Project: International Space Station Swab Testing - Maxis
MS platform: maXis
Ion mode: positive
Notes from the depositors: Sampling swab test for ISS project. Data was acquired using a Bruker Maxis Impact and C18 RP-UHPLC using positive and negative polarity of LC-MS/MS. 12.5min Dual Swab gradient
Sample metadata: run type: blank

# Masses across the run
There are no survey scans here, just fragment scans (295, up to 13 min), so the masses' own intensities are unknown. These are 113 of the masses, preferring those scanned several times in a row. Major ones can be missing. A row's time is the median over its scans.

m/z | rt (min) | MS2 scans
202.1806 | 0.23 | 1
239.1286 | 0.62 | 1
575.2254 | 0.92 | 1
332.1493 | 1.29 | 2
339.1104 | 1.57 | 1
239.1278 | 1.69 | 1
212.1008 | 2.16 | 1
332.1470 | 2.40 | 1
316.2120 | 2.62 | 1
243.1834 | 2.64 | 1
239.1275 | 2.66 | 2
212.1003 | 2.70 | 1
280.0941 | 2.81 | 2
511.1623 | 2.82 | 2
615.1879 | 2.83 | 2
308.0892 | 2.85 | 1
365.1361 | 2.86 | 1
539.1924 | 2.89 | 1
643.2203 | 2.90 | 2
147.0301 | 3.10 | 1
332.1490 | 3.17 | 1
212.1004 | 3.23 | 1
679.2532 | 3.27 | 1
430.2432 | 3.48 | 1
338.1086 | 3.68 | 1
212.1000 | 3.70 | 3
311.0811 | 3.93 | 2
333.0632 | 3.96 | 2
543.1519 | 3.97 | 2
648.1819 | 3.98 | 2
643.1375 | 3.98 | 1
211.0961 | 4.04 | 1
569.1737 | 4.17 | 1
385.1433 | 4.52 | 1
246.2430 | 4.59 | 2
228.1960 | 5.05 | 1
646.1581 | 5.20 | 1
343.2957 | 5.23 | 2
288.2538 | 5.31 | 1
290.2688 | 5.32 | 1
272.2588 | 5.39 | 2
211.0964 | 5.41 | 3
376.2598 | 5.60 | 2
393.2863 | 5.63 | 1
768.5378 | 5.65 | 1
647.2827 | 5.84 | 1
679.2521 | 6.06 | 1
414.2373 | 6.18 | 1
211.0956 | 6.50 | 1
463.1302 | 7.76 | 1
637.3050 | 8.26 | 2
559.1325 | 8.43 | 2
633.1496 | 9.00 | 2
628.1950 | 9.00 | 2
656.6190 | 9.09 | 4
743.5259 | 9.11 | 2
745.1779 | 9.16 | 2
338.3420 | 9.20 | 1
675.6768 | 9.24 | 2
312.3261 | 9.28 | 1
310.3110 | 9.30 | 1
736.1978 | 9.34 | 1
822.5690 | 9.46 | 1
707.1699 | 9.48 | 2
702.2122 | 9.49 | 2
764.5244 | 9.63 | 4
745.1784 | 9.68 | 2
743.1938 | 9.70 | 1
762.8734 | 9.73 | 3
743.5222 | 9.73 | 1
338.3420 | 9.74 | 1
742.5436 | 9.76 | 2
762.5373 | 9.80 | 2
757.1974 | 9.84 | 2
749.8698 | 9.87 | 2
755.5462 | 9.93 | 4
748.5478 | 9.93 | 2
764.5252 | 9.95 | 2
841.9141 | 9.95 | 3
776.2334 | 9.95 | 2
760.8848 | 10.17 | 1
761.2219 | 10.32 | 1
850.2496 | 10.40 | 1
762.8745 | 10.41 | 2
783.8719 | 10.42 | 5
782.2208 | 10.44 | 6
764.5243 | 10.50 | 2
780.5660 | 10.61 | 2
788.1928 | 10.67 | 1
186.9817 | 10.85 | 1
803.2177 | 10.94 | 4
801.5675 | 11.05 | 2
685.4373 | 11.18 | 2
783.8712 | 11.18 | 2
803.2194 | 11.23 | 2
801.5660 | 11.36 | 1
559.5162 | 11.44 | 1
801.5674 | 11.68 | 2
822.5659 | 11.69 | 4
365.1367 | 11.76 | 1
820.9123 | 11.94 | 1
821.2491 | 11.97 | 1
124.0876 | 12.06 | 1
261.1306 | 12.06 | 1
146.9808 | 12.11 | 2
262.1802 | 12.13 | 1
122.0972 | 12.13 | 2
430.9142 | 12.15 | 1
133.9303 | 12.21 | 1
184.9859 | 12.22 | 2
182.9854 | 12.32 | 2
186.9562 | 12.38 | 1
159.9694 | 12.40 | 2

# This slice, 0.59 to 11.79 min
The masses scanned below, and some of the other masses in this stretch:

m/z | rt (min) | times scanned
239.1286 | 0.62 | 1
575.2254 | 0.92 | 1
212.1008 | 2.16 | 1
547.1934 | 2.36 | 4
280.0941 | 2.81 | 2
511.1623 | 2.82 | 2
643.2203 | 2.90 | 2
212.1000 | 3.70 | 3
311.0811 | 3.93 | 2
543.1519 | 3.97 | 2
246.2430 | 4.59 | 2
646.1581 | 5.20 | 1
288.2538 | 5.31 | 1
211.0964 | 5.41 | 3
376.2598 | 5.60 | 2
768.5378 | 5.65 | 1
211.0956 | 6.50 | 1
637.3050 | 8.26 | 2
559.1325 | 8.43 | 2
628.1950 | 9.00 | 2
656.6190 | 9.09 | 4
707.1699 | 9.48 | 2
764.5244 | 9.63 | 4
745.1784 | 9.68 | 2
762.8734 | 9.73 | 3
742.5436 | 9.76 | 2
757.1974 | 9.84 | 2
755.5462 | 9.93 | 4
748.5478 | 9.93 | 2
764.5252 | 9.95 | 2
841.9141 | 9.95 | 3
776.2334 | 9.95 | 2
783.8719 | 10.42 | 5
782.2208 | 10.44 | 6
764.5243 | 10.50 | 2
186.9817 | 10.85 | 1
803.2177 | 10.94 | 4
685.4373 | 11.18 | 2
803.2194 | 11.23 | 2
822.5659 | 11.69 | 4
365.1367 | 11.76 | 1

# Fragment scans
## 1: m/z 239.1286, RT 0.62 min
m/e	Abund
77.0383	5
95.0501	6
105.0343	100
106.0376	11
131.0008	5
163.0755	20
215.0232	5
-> Ion C13H19O4+, likely [M+H]+ of C13H18O4; structure open.
Ranked candidates for C13H18O4 [M+H]+: 1-(2-hydroxypropoxy)propan-2-yl benzoate, CC(O)COCC(C)OC(=O)c1ccccc1, p=8%; 2-(2-hydroxypropoxy)propyl benzoate, CC(O)COC(C)COC(=O)c1ccccc1, p=6%; 3-(3-hydroxypropoxy)propyl benzoate, O=C(OCCCOCCCO)c1ccccc1, p=6%; 1-(1-hydroxypropan-2-yloxy)propan-2-yl benzoate, CC(CO)OCC(C)OC(=O)c1ccccc1, p=3%; 2-(1-hydroxypropan-2-yloxy)propyl benzoate, CC(CO)OC(C)COC(=O)c1ccccc1, p=3%; none of these, p=74%
Fragment ions: 77.0383: C6H5+; 95.0501: C6H7O+; 105.0343: C7H5O+; 163.0755: C10H11O2+

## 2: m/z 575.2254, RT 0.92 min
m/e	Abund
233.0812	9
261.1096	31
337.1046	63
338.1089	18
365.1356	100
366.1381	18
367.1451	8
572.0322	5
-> Ion C31H36NaO9+, likely [M+Na]+ of C31H36O9; structure open.
Fragment ions: 261.1096: C13H18NaO4+

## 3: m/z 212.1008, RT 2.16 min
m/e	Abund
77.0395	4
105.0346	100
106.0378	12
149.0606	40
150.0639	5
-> Ranked ion formulas (unconfirmed): C9H14N3O3+, score 0.10.

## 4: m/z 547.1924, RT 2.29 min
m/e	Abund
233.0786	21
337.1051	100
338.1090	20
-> Ranked ion formulas (unconfirmed): C26H31N2O11+, score 0.09.

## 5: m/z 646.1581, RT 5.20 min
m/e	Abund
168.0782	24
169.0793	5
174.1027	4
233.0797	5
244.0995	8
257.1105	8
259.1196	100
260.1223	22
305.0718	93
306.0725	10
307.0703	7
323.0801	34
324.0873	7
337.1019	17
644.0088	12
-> Ranked ion formulas (unconfirmed): C33H28NO13+, score 0.10.

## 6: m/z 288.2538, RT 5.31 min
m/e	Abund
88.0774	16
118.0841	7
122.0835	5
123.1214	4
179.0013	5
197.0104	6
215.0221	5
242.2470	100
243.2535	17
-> Losses from the precursor: CH2O2 to 242.2470. Ranked ion formulas (unconfirmed): C16H34NO3+, score 0.73. Top candidate: [M+H]+ of C16H33NO3. If C16H34NO3+: fragment formulas: 242.2470 C15H32NO+, 122.0835 C4H12NO3+, 88.0774 C4H10NO+.

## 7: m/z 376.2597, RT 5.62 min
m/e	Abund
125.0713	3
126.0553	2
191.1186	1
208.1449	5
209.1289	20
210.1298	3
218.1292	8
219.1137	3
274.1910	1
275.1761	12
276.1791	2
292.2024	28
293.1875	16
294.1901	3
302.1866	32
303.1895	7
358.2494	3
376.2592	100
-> [M+H]+ of C21H33N3O3, probably CC(C)(C)C(=O)Nc1cc(NC(=O)C(C)(C)C)cc(NC(=O)C(C)(C)C)c1. Class: Benzene and substituted derivatives.
Ranked candidates for C21H33N3O3 [M+H]+: CC(C)(C)C(=O)Nc1cc(NC(=O)C(C)(C)C)cc(NC(=O)C(C)(C)C)c1, p=71%; none of these, p=29%
Fragment ions: 125.0713: C6H9N2O+; 126.0553: C6H8NO2+; 191.1186: C11H15N2O+; 208.1449: C11H18N3O+; 209.1289: C11H17N2O2+; 218.1292: C12H16N3O+; 219.1137: C12H15N2O2+; 274.1910: C16H24N3O+; 275.1761: C16H23N2O2+; 292.2024: C16H26N3O2+; 302.1866: C17H24N3O2+; 358.2494: C21H32N3O2+; 376.2592: C21H34N3O3+ (precursor)

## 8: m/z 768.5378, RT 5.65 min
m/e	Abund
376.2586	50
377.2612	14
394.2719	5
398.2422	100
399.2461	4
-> Appears at about the same time as scan 7, and the two masses fit one molecule, C21H33N3O3, as [M+H]+ there and [2M+NH4]+ here. Tentatively CC(C)(C)C(=O)Nc1cc(NC(=O)C(C)(C)C)cc(NC(=O)C(C)(C)C)c1 (C21H33N3O3, [2M+NH4]+). Another ion of the same compound would help confirm this.

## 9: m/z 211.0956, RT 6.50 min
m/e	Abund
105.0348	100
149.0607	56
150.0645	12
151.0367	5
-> Tentatively 2-(2-Hydroxyethoxy)ethyl benzoate, O=C(OCCOCCO)c1ccccc1 or a related isomer (C11H14O4, [M+H]+).
Ranked candidates for C11H14O4 [M+H]+: 2-(2-Hydroxyethoxy)ethyl benzoate, O=C(OCCOCCO)c1ccccc1, p=44%; none of these, p=56%
Fragment ions: 105.0348: C7H5O+; 149.0607: C9H9O2+

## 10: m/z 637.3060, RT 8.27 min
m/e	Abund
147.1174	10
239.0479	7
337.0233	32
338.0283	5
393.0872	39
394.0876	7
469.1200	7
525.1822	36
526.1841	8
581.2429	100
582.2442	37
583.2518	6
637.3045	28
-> Tentative composition C33H51O8P2+.
Ranked candidates for C33H50O8P2 [M+H]+: CC(C)(C)c1ccc(OP2(=O)OCC3(CO2)COP(=O)(Oc2ccc(C(C)(C)C)cc2C(C)(C)C)OC3)c(C(C)(C)C)c1, p=47%; none of these, p=53%
Fragment ions: 147.1174: C11H15+; 393.0872: C15H23O8P2+; 469.1200: C21H27O8P2+; 525.1822: C25H35O8P2+; 581.2429: C29H43O8P2+; 637.3045: C33H51O8P2+ (precursor)

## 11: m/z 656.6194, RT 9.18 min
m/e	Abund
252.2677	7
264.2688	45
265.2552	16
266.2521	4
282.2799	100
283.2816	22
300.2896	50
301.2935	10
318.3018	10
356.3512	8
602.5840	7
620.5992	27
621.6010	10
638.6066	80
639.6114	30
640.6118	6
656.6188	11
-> A weak lead: Cer 40:0;O4, C40H81NO5, [M+H]+.
Fragment ions: 252.2677: C17H34N+; 264.2688: C18H34N+; 265.2552: C18H33O+; 282.2799: C18H36NO+; 300.2896: C18H38NO2+; 318.3018: C18H40NO3+; 356.3512: C22H46NO2+; 602.5840: C40H76NO2+; 620.5992: C40H78NO3+; 638.6066: C40H80NO4+; 656.6188: C40H82NO5+ (precursor)

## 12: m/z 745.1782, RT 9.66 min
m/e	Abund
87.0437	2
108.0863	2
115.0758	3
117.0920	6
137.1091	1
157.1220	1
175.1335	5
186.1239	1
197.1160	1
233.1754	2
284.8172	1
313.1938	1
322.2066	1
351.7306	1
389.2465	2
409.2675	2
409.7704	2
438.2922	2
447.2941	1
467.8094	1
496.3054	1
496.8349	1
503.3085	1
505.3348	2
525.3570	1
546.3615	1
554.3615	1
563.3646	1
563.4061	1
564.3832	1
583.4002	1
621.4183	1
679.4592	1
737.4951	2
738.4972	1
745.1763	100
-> Small ions: 137.1091 C8H13N2+, 87.0437 C4H7O2+.

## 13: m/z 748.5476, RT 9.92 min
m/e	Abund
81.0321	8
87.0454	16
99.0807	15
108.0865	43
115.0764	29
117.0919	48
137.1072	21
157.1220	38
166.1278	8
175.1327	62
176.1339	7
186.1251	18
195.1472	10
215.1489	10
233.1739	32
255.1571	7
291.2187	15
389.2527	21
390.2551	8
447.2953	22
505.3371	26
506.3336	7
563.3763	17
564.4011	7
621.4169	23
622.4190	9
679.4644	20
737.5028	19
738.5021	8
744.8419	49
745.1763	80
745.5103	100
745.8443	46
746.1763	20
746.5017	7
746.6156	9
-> Small ions: 87.0454 C4H7O2+.

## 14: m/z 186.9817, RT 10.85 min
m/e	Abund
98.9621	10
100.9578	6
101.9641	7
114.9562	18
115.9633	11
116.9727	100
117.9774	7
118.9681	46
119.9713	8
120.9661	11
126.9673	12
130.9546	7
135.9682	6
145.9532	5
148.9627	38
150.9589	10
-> Likely inorganic or metal-containing ion.

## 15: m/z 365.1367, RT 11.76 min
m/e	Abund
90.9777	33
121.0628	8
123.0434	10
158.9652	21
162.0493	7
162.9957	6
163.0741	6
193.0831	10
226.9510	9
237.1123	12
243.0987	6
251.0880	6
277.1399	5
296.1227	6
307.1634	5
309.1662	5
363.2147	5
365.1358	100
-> Tentative composition C20H22NaO5+.
Fragment ions: 90.9777: C3NaO2+; 121.0628: C6H10NaO+; 193.0831: C9H14NaO3+; 243.0987: C13H16NaO3+; 251.0880: C11H16NaO5+; 365.1358: C20H22NaO5+ (precursor)

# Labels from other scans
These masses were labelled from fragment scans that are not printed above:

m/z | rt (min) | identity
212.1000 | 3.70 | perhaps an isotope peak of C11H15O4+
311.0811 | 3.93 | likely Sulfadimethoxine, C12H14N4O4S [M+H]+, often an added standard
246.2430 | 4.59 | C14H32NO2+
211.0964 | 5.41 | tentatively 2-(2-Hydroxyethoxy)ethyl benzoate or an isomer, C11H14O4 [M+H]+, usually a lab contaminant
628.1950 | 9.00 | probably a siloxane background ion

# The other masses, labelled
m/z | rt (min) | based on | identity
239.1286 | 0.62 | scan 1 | probably C13H18O4 [M+H]+
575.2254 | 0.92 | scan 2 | probably C31H36O9 [M+Na]+
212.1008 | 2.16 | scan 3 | unknown
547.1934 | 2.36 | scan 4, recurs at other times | unknown (perhaps background, or a peak's tail)
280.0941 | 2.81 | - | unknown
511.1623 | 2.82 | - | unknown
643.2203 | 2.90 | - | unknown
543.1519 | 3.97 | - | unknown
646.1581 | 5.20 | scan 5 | unknown
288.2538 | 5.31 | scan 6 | unknown
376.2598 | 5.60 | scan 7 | likely CC(C)(C)C(=O)Nc1cc(NC(=O)C(C)(C)C)cc(NC(=O)C(C)(C)C)c1, C21H33N3O3 [M+H]+, usually a lab contaminant
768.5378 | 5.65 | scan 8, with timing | probably [2M+NH4]+ of the molecule that gives 376.2598 (C21H33N3O3), usually a lab contaminant
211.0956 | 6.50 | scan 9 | tentatively 2-(2-Hydroxyethoxy)ethyl benzoate or an isomer, C11H14O4 [M+H]+, usually a lab contaminant
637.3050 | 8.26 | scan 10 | tentatively C33H51O8P2+
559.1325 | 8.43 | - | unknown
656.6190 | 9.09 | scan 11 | tentatively Cer 40:0;O4, C40H81NO5 [M+H]+
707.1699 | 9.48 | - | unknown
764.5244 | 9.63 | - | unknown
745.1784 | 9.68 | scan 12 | unknown
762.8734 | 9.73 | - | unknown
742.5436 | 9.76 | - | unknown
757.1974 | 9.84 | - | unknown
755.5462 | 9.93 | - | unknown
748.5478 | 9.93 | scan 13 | unknown
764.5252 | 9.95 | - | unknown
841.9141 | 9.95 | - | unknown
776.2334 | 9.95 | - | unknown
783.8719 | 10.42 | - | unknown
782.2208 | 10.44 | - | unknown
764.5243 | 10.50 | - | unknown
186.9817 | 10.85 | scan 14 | probably an inorganic or metal-containing ion
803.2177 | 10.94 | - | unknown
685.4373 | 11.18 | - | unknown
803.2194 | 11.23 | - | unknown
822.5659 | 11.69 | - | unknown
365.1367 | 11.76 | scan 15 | tentatively C20H22NaO5+

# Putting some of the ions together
- At 5.60 min, 2 masses probably come from one molecule, likely CC(C)(C)C(=O)Nc1cc(NC(=O)C(C)(C)C)cc(NC(=O)C(C)(C)C)c1 (C21H33N3O3), usually a lab contaminant: 376.2598 [M+H]+ and 768.5378 [2M+NH4]+.